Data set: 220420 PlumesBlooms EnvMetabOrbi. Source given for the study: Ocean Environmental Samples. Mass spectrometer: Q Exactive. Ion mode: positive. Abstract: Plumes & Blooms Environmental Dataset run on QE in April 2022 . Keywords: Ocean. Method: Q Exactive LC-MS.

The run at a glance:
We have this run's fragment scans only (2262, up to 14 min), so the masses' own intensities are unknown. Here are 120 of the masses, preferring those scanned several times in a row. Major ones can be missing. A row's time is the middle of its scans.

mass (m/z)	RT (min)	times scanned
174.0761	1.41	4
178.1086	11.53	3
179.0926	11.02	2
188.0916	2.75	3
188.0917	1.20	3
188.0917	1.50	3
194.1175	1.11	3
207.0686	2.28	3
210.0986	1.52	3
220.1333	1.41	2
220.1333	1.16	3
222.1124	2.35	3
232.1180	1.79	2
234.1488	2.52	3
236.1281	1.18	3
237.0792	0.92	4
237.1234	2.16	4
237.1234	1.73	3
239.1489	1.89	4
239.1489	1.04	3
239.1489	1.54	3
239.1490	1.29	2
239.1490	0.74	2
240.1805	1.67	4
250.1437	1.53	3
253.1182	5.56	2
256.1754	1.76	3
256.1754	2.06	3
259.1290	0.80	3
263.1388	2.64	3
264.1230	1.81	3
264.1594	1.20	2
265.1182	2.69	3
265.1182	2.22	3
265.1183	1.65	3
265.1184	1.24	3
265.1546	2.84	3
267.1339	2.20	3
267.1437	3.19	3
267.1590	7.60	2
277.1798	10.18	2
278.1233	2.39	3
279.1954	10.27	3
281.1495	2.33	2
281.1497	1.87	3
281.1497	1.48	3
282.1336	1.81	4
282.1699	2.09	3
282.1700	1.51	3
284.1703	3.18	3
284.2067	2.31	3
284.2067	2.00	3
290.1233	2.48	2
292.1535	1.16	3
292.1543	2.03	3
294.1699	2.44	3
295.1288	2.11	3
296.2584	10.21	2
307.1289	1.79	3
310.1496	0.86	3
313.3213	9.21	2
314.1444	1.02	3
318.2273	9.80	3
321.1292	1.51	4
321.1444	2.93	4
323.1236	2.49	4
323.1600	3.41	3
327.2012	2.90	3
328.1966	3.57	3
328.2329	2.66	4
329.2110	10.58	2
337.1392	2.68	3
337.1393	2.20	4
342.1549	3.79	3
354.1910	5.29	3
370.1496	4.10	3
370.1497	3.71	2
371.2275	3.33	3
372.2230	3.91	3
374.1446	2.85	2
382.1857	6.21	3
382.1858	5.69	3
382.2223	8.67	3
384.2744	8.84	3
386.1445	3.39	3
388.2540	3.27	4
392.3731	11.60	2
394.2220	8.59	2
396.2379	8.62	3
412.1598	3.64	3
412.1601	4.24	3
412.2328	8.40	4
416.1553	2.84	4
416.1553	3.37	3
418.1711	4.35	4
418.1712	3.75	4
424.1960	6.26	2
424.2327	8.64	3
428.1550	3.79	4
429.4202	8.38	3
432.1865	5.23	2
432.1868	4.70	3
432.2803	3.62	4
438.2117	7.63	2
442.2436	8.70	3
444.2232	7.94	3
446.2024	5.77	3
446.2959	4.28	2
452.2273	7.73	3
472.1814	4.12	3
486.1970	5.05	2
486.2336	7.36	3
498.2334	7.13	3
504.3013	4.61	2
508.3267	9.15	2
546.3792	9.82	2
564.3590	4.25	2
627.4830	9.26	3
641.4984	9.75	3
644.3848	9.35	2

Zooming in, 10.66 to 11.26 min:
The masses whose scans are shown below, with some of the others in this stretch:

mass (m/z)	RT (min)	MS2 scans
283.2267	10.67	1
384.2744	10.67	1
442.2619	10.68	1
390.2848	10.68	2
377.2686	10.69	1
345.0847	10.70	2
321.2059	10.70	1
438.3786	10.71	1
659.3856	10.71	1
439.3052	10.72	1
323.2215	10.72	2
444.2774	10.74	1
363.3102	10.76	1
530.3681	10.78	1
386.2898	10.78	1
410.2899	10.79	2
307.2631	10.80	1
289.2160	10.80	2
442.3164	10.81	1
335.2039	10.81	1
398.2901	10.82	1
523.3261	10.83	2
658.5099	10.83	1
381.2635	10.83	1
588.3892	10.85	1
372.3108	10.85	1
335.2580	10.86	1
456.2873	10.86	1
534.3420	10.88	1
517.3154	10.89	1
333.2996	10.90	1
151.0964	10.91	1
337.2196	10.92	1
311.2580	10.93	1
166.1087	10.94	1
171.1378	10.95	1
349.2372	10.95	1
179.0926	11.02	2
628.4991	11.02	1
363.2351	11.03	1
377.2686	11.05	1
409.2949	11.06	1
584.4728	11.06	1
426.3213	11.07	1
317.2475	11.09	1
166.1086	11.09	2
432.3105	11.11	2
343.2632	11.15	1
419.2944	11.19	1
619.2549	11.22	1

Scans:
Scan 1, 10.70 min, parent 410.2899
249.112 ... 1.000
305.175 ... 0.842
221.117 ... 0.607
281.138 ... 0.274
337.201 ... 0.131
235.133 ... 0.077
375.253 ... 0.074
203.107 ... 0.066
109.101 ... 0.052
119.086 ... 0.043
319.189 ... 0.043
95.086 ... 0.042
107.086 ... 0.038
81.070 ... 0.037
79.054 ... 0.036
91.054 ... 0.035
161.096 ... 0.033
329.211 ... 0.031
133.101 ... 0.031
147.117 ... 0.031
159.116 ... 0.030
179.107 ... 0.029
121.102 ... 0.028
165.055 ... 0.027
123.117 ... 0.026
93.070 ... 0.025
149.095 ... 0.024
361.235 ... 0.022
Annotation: Likely formula C23H36O5 ([M+NH4]+, ion C23H40NO5+). Some main peaks are unassigned, so the spectrum may be mixed.

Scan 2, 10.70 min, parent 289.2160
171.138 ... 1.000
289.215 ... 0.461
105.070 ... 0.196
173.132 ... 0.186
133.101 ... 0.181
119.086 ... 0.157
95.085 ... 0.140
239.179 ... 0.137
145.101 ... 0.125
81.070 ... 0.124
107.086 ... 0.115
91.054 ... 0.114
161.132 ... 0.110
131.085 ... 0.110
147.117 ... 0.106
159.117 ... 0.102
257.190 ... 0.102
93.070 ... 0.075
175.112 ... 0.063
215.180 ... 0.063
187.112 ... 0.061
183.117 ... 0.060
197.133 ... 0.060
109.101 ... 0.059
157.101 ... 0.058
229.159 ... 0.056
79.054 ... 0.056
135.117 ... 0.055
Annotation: Composition C19H29O2+; not identified further.
Peaks:
- 79.054: C6H7+
- 81.070: C6H9+
- 91.054: C7H7+
- 93.070: C7H9+
- 95.085: C7H11+
- 105.070: C8H9+
- 107.086: C8H11+
- 109.101: C8H13+
- 119.086: C9H11+
- 131.085: C10H11+
- 133.101: C10H13+
- 135.117: C10H15+
- 145.101: C11H13+
- 147.117: C11H15+
- 157.101: C12H13+
- 159.117: C12H15+
- 161.132: C12H17+
- 171.138: C10H19O2+
- 173.132: C13H17+
- 175.112: C12H15O+
- 187.112: C13H15O+
- 215.180: C16H23+
- 229.159: C16H21O+
- 239.179: C18H23+
- 257.190: C18H25O+
- 289.215: C19H29O2+ (precursor)

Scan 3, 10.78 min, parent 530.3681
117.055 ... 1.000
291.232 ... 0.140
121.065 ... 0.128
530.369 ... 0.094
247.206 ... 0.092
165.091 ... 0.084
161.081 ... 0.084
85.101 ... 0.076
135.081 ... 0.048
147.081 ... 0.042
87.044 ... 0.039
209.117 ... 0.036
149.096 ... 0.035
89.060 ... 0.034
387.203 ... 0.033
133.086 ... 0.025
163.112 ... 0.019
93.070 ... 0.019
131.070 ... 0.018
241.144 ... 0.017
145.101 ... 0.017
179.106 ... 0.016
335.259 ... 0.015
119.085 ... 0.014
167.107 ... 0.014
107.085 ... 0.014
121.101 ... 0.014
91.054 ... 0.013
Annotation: Tentatively CCCCCCCCCc1ccc(OCCOCCOCCOCCOCCOCC(=O)OC)cc1 or a related isomer (C28H48O8, [M+NH4]+).
Peaks:
- 85.101: C6H13+
- 117.055: C5H9O3+
- 121.065: C8H9O+
- 135.081: C9H11O+
- 147.081: C10H11O+
- 161.081: C7H13O4+
- 165.091: C10H13O2+
- 247.206: C17H27O+
- 291.232: C19H31O2+
- 530.369: C28H52NO8+ (precursor)
Candidates for C28H48O8 [M+NH4]+, with the chance of each:
- CCCCCCCCCc1ccc(OCCOCCOCCOCCOCCOCC(=O)OC)cc1, p=0.27
- CCCCCCC(C)(C)c1ccc(OCCOCCOCCOCCOCCOCC(=O)OC)cc1 (in silico), p=0.09
- other, p=0.64

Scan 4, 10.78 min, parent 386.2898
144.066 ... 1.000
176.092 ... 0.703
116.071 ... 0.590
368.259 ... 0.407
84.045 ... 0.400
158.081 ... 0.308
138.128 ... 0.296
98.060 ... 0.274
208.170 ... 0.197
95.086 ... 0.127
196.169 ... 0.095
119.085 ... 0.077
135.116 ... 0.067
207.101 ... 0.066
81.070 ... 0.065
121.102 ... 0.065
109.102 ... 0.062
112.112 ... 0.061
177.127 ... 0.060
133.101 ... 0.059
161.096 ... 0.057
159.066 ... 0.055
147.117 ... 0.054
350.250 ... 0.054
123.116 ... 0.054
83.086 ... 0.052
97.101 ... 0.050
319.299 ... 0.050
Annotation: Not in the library, but it fragments like aminoadipic-acid-C14:0 (CCCCCCCCCCCCCC(=O)NC(CCCC(=O)O)C(=O)O) offset by +14.0157 = +CH2. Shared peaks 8, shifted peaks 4. Ion C21H40NO5+, neutral C21H39NO5. The link is tentative.
Peaks:
- 81.070: C6H9+
- 83.086: C6H11+
- 84.045: C4H6NO+
- 95.086: C7H11+
- 97.101: C7H13+
- 98.060: C5H8NO+
- 109.102: C8H13+
- 116.071: C5H10NO2+
- 123.116: C9H15+
- 144.066: C6H10NO3+
- 158.081: C7H12NO3+
- 159.066: C7H11O4+
- 176.092: C7H14NO4+

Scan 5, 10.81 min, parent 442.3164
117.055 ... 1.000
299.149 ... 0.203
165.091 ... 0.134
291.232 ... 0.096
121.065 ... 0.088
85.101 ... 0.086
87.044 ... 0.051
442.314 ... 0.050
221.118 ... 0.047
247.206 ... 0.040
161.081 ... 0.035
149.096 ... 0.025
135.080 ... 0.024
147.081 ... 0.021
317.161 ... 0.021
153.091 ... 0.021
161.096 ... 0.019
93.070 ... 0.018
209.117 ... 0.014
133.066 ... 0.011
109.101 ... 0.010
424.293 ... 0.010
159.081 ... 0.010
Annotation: Likely formula C24H40O6 ([M+NH4]+, ion C24H44NO6+). Class: Phenol ethers.
Peaks:
- 85.101: C6H13+
- 87.044: C4H7O2+
- 117.055: C5H9O3+
- 121.065: C8H9O+
- 165.091: C10H13O2+
- 221.118: C13H17O3+
- 291.232: C19H31O2+
- 299.149: C15H23O6+
- 442.314: C24H44NO6+ (precursor)
Candidates for C24H40O6 [M+NH4]+, with the chance of each:
- CCCCCCCCCc1ccc(OCCOCCOCCOCC(=O)OC)cc1, p=0.43
- CCCCCCC(C)(C)c1ccc(OCCOCCOCCOCC(=O)OC)cc1 (in silico), p=0.04
- other, p=0.53

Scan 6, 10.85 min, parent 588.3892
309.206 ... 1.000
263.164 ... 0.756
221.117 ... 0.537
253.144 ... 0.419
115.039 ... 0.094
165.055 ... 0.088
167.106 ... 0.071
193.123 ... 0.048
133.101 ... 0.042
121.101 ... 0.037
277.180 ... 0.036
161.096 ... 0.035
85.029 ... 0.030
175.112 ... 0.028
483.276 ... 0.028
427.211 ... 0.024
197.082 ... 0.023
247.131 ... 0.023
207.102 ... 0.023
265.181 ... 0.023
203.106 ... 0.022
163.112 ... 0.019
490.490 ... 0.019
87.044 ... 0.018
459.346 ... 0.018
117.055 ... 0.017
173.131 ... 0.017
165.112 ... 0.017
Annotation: Likely formula C34H50O7 ([M+NH4]+, ion C34H54NO7+).
Peaks:
- 115.039: C5H7O3+
- 133.101: C10H13+
- 165.055: C9H9O3+
- 167.106: C10H15O2+
- 193.123: C12H17O2+
- 221.117: C13H17O3+
- 253.144: C14H21O4+
- 263.164: C16H23O3+
- 309.206: C18H29O4+

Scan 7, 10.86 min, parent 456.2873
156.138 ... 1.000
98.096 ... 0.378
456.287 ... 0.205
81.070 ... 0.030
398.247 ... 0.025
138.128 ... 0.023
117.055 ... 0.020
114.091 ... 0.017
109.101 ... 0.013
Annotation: Formula candidates: C24H43NO5P+ 0.48. Small ions: 156.138 C9H18NO+, 98.096 C6H12N+.

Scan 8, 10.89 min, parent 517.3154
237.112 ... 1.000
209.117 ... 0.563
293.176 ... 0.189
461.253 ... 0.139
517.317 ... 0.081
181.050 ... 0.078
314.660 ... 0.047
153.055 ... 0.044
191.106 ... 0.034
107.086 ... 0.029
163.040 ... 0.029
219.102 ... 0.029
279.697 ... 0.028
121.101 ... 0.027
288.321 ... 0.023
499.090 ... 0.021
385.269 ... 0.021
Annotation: Likely formula C30H44O7 ([M+H]+, ion C30H45O7+).
Peaks:
- 153.055: C8H9O3+
- 181.050: C9H9O4+
- 209.117: C12H17O3+
- 237.112: C13H17O4+
- 293.176: C17H25O4+
- 461.253: C26H37O7+
- 517.317: C30H45O7+ (precursor)

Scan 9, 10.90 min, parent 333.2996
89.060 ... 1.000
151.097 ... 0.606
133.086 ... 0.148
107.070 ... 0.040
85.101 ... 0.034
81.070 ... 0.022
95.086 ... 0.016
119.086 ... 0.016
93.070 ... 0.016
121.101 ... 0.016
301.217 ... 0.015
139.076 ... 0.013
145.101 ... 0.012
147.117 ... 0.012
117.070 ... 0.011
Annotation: Tentatively 2-[2-(2-tridecoxyethoxy)ethoxy]ethanol, CCCCCCCCCCCCCOCCOCCOCCO or a related isomer (C19H40O4, [M+H]+). Class: Organooxygen compounds.
Peaks:
- 151.097: C6H15O4+

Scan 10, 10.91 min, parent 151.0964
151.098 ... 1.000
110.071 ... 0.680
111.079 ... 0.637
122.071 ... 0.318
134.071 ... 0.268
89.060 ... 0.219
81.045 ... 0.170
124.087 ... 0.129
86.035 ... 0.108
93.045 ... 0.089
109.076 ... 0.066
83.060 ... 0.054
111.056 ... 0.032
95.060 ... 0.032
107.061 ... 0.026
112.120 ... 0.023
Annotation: Composition C6H15O4+; not identified further. A better scan would help confirm this. Some main peaks are unassigned, so the spectrum may be mixed.

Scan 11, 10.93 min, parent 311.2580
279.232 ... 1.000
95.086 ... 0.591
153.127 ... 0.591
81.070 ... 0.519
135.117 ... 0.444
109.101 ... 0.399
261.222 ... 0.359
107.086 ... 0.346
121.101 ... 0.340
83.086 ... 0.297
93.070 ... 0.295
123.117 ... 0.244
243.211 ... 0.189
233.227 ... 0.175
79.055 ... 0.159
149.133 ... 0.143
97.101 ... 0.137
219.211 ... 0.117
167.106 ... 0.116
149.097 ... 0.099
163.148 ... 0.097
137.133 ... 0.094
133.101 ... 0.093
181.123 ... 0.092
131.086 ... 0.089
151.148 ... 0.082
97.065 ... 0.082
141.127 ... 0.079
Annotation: Probably FA 18:2;O methyl ester, C19H34O3, as [M+H]+.
Peaks:
- 79.055: C6H7+
- 81.070: C6H9+
- 83.086: C6H11+
- 93.070: C7H9+
- 95.086: C7H11+
- 97.065: C6H9O+
- 97.101: C7H13+
- 107.086: C8H11+
- 109.101: C8H13+
- 121.101: C9H13+
- 123.117: C9H15+
- 131.086: C10H11+
- 133.101: C10H13+
- 135.117: C10H15+
- 137.133: C10H17+
- 141.127: C9H17O+
- 149.097: C10H13O+
- 149.133: C11H17+
- 151.148: C11H19+
- 153.127: C10H17O+
- 163.148: C12H19+
- 167.106: C10H15O2+
- 181.123: C11H17O2+
- 219.211: C16H27+
- 233.227: C17H29+
- 243.211: C18H27+
- 261.222: C18H29O+
- 279.232: C18H31O2+

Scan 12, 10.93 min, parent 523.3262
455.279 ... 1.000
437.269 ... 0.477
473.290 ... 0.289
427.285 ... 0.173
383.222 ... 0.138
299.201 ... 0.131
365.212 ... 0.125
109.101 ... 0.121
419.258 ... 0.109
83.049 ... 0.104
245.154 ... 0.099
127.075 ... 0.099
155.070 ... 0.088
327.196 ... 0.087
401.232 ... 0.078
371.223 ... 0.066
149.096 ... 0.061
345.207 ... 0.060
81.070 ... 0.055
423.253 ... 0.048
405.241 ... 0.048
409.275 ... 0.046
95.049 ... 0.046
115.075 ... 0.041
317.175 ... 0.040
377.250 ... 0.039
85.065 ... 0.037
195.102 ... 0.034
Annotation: Likely formula C29H46O8 ([M+H]+, ion C29H47O8+).
Peaks:
- 81.070: C6H9+
- 83.049: C5H7O+
- 95.049: C6H7O+
- 109.101: C8H13+
- 115.075: C6H11O2+
- 127.075: C7H11O2+
- 149.096: C10H13O+
- 155.070: C8H11O3+
- 245.154: C16H21O2+
- 299.201: C20H27O2+
- 317.175: C19H25O4+
- 419.258: C28H35O3+
- 423.253: C27H35O4+
- 427.285: C27H39O4+
- 437.269: C28H37O4+
- 455.279: C28H39O5+
- 473.290: C28H41O6+

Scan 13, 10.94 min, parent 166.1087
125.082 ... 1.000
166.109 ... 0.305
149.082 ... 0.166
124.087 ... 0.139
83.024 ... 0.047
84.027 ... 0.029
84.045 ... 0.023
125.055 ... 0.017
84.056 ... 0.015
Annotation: Composition C7H12N5+; not identified further.
Peaks:
- 124.087: C6H10N3+
- 125.082: C5H9N4+
- 149.082: C7H9N4+
- 166.109: C7H12N5+ (precursor)

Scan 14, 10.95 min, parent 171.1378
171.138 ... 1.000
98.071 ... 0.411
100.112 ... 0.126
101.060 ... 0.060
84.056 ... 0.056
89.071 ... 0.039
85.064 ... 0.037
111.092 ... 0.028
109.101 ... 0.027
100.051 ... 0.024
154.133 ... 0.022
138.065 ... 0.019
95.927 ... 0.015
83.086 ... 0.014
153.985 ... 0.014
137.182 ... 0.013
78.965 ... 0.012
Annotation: Best ion formula, uncertain: C10H19O2+. The call may need more than this one scan.

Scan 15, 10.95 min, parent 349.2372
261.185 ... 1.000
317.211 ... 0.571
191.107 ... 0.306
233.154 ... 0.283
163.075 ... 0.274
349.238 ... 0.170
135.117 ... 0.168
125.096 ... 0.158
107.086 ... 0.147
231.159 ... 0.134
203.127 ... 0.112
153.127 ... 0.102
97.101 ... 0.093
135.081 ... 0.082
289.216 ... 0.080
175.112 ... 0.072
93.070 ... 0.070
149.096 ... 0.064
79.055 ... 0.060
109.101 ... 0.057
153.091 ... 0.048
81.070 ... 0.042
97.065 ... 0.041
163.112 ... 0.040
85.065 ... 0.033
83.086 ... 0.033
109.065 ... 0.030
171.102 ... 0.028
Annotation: Likely formula C21H32O4 ([M+H]+, ion C21H33O4+).
Peaks:
- 79.055: C6H7+
- 81.070: C6H9+
- 93.070: C7H9+
- 97.065: C6H9O+
- 97.101: C7H13+
- 107.086: C8H11+
- 109.101: C8H13+
- 125.096: C8H13O+
- 135.081: C9H11O+
- 135.117: C10H15+
- 149.096: C10H13O+
- 153.091: C9H13O2+
- 153.127: C10H17O+
- 163.075: C10H11O2+
- 163.112: C11H15O+
- 175.112: C12H15O+
- 191.107: C12H15O2+
- 203.127: C10H19O4+
- 231.159: C12H23O4+
- 233.154: C15H21O2+
- 261.185: C17H25O2+
- 289.216: C19H29O2+
- 317.211: C20H29O3+
- 349.238: C21H33O4+ (precursor)

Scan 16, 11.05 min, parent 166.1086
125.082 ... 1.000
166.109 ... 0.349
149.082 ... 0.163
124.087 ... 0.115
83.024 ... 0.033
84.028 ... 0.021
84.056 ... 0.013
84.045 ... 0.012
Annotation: Composition C7H12N5+; not identified further.
Peaks:
- 124.087: C6H10N3+
- 125.082: C5H9N4+
- 149.082: C7H9N4+
- 166.109: C7H12N5+ (precursor)

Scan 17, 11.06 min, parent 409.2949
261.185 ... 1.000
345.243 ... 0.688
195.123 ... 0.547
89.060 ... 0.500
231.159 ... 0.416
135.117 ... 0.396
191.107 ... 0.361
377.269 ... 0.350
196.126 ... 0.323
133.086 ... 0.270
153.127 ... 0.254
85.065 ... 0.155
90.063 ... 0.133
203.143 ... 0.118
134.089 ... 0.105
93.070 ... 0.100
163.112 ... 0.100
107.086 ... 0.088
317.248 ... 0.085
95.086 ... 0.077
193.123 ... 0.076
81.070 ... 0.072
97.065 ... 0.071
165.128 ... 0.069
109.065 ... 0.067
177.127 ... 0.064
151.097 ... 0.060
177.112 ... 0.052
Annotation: Likely formula C24H40O5 ([M+H]+, ion C24H41O5+).
Peaks:
- 81.070: C6H9+
- 85.065: C5H9O+
- 93.070: C7H9+
- 95.086: C7H11+
- 97.065: C6H9O+
- 107.086: C8H11+
- 109.065: C7H9O+
- 135.117: C10H15+
- 151.097: C6H15O4+
- 153.127: C10H17O+
- 163.112: C11H15O+
- 165.128: C11H17O+
- 177.127: C12H17O+
- 191.107: C12H15O2+
- 193.123: C12H17O2+
- 195.123: C8H19O5+
- 203.143: C14H19O+
- 231.159: C12H23O4+
- 261.185: C17H25O2+
- 317.248: C21H33O2+
- 345.243: C22H33O3+
- 377.269: C23H37O4+

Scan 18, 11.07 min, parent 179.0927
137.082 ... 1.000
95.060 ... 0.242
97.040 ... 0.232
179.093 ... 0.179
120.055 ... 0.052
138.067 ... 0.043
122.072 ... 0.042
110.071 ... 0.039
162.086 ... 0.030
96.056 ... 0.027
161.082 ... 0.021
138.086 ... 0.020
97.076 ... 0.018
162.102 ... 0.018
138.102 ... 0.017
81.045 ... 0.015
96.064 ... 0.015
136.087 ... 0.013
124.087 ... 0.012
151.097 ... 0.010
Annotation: Composition C8H11N4O+; not identified further.
Peaks:
- 95.060: C5H7N2+
- 97.040: C4H5N2O+
- 120.055: C6H6N3+
- 122.072: C6H8N3+
- 137.082: C6H9N4+
- 138.067: C6H8N3O+
- 179.093: C8H11N4O+ (precursor)

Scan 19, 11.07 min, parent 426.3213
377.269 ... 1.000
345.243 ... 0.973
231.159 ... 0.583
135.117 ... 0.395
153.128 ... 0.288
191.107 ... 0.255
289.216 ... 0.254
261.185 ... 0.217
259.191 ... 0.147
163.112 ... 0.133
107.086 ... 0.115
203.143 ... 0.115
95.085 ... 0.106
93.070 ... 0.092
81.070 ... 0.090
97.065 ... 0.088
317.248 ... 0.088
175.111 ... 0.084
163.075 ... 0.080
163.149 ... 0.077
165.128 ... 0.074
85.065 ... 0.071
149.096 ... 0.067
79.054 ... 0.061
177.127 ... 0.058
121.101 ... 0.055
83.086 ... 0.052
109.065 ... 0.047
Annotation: Appears at about the same time as scan 17, and the two masses fit one molecule, C24H40O5, as [M+H]+ there and [M+NH4]+ here. That would make the ion C24H44NO5+.
Peaks:
- 79.054: C6H7+
- 81.070: C6H9+
- 83.086: C6H11+
- 85.065: C5H9O+
- 93.070: C7H9+
- 95.085: C7H11+
- 97.065: C6H9O+
- 107.086: C8H11+
- 109.065: C7H9O+
- 121.101: C9H13+
- 135.117: C10H15+
- 149.096: C10H13O+
- 153.128: C10H17O+
- 163.075: C10H11O2+
- 163.112: C11H15O+
- 163.149: C12H19+
- 165.128: C11H17O+
- 175.111: C12H15O+
- 177.127: C12H17O+
- 191.107: C12H15O2+
- 203.143: C14H19O+
- 231.159: C12H23O4+
- 259.191: C14H27O4+
- 317.248: C21H33O2+
- 345.243: C22H33O3+
- 377.269: C23H37O4+

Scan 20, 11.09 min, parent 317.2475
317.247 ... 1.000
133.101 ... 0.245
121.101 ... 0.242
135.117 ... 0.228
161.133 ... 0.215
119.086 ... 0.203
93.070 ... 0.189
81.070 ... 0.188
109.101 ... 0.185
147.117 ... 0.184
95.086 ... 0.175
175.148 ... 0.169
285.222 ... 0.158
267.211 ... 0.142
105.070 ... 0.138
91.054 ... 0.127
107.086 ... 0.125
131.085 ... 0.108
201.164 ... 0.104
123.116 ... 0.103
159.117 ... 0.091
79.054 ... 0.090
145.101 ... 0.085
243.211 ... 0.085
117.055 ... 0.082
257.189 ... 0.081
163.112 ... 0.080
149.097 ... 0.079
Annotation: Composition C21H33O2+; not identified further.
Peaks:
- 79.054: C6H7+
- 81.070: C6H9+
- 91.054: C7H7+
- 93.070: C7H9+
- 95.086: C7H11+
- 105.070: C8H9+
- 107.086: C8H11+
- 109.101: C8H13+
- 119.086: C9H11+
- 121.101: C9H13+
- 123.116: C9H15+
- 131.085: C10H11+
- 133.101: C10H13+
- 135.117: C10H15+
- 145.101: C11H13+
- 147.117: C11H15+
- 149.097: C10H13O+
- 159.117: C12H15+
- 161.133: C12H17+
- 163.112: C11H15O+
- 175.148: C13H19+
- 201.164: C15H21+
- 243.211: C18H27+
- 257.189: C18H25O+
- 267.211: C20H27+
- 285.222: C20H29O+
- 317.247: C21H33O2+ (precursor)

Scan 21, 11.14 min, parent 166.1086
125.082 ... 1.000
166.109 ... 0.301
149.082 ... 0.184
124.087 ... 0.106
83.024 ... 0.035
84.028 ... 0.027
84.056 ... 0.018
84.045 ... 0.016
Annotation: Composition C7H12N5+; not identified further.
Peaks:
- 124.087: C6H10N3+
- 125.082: C5H9N4+
- 149.082: C7H9N4+
- 166.109: C7H12N5+ (precursor)

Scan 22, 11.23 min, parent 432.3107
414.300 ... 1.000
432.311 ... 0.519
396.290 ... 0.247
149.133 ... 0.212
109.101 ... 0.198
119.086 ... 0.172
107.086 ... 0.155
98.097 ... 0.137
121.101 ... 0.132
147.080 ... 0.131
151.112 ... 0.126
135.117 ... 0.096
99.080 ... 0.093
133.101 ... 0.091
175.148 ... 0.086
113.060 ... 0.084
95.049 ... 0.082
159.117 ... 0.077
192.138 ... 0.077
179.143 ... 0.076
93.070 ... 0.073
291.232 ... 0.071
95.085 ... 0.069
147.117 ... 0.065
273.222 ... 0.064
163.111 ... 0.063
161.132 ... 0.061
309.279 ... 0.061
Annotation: Composition C26H42NO4+; not identified further.
Peaks:
- 93.070: C7H9+
- 95.049: C6H7O+
- 95.085: C7H11+
- 98.097: C6H12N+
- 99.080: C6H11O+
- 107.086: C8H11+
- 109.101: C8H13+
- 113.060: C6H9O2+
- 119.086: C9H11+
- 121.101: C9H13+
- 133.101: C10H13+
- 135.117: C10H15+
- 147.080: C10H11O+
- 147.117: C11H15+
- 149.133: C11H17+
- 151.112: C10H15O+
- 159.117: C12H15+
- 161.132: C12H17+
- 163.111: C11H15O+
- 175.148: C13H19+
- 179.143: C12H19O+
- 192.138: C12H18NO+
- 273.222: C19H29O+
- 291.232: C19H31O2+
- 309.279: C20H37O2+
- 396.290: C26H38NO2+
- 414.300: C26H40NO3+
- 432.311: C26H42NO4+ (precursor)

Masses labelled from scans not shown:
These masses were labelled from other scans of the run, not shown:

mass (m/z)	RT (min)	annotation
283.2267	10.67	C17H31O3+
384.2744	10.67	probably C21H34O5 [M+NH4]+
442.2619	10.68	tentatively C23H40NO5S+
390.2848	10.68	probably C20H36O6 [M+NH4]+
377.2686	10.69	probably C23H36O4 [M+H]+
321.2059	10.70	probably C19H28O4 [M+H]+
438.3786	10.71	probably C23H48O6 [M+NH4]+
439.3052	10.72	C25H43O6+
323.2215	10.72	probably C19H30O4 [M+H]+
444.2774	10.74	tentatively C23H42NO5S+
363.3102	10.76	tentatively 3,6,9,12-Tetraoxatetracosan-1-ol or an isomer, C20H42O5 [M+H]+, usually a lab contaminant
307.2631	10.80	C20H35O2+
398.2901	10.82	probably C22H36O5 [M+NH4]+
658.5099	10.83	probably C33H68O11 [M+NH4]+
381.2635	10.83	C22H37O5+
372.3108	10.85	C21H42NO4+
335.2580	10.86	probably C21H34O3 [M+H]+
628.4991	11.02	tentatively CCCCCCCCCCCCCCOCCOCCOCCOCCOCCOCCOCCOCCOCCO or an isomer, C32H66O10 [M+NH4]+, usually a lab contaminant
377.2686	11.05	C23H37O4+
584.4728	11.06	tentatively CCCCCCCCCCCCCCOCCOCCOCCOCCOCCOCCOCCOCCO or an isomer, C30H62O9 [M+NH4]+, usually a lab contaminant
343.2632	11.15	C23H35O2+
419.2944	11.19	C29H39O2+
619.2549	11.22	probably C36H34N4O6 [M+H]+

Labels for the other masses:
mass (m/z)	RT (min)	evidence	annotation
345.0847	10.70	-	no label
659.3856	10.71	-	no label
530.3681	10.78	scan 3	tentatively CCCCCCCCCc1ccc(OCCOCCOCCOCCOCCOCC(=O)OC)cc1 or an isomer, C28H48O8 [M+NH4]+, usually a lab contaminant
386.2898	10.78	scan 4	C21H40NO5+
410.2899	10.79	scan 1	probably C23H36O5 [M+NH4]+ (the spectrum may be mixed)
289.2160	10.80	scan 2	C19H29O2+
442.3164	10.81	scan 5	probably C24H40O6 [M+NH4]+
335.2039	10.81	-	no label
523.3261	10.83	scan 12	probably C29H46O8 [M+H]+
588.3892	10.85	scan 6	probably C34H50O7 [M+NH4]+
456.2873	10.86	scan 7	no label
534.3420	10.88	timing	probably [M+NH4]+ of the molecule that gives 517.3154 (C30H44O7)
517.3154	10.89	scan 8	probably C30H44O7 [M+H]+
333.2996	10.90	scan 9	tentatively 2-[2-(2-tridecoxyethoxy)ethoxy]ethanol or an isomer, C19H40O4 [M+H]+, usually a lab contaminant
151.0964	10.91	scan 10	probably C6H15O4+ (the spectrum may be mixed)
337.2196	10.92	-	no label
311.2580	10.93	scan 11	likely FA 18:2;O methyl ester, C19H34O3 [M+H]+
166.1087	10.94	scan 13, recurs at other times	C7H12N5+ (perhaps background, or a peak's tail)
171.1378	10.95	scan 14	tentatively C10H19O2+
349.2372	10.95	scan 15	probably C21H32O4 [M+H]+
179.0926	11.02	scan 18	C8H11N4O+
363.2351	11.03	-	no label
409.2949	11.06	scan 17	probably C24H40O5 [M+H]+
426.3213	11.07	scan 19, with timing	probably [M+NH4]+ of the molecule that gives 409.2949 (C24H40O5)
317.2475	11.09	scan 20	C21H33O2+
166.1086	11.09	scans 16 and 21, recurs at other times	C7H12N5+ (perhaps background, or a peak's tail)
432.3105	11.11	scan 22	C26H42NO4+

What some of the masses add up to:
- At 10.89 min, 2 masses probably come from one molecule, C30H44O7: 517.3154 [M+H]+ and 534.3420 [M+NH4]+.
- At 11.06 min, 2 masses probably come from one molecule, C24H40O5: 409.2949 [M+H]+ and 426.3213 [M+NH4]+.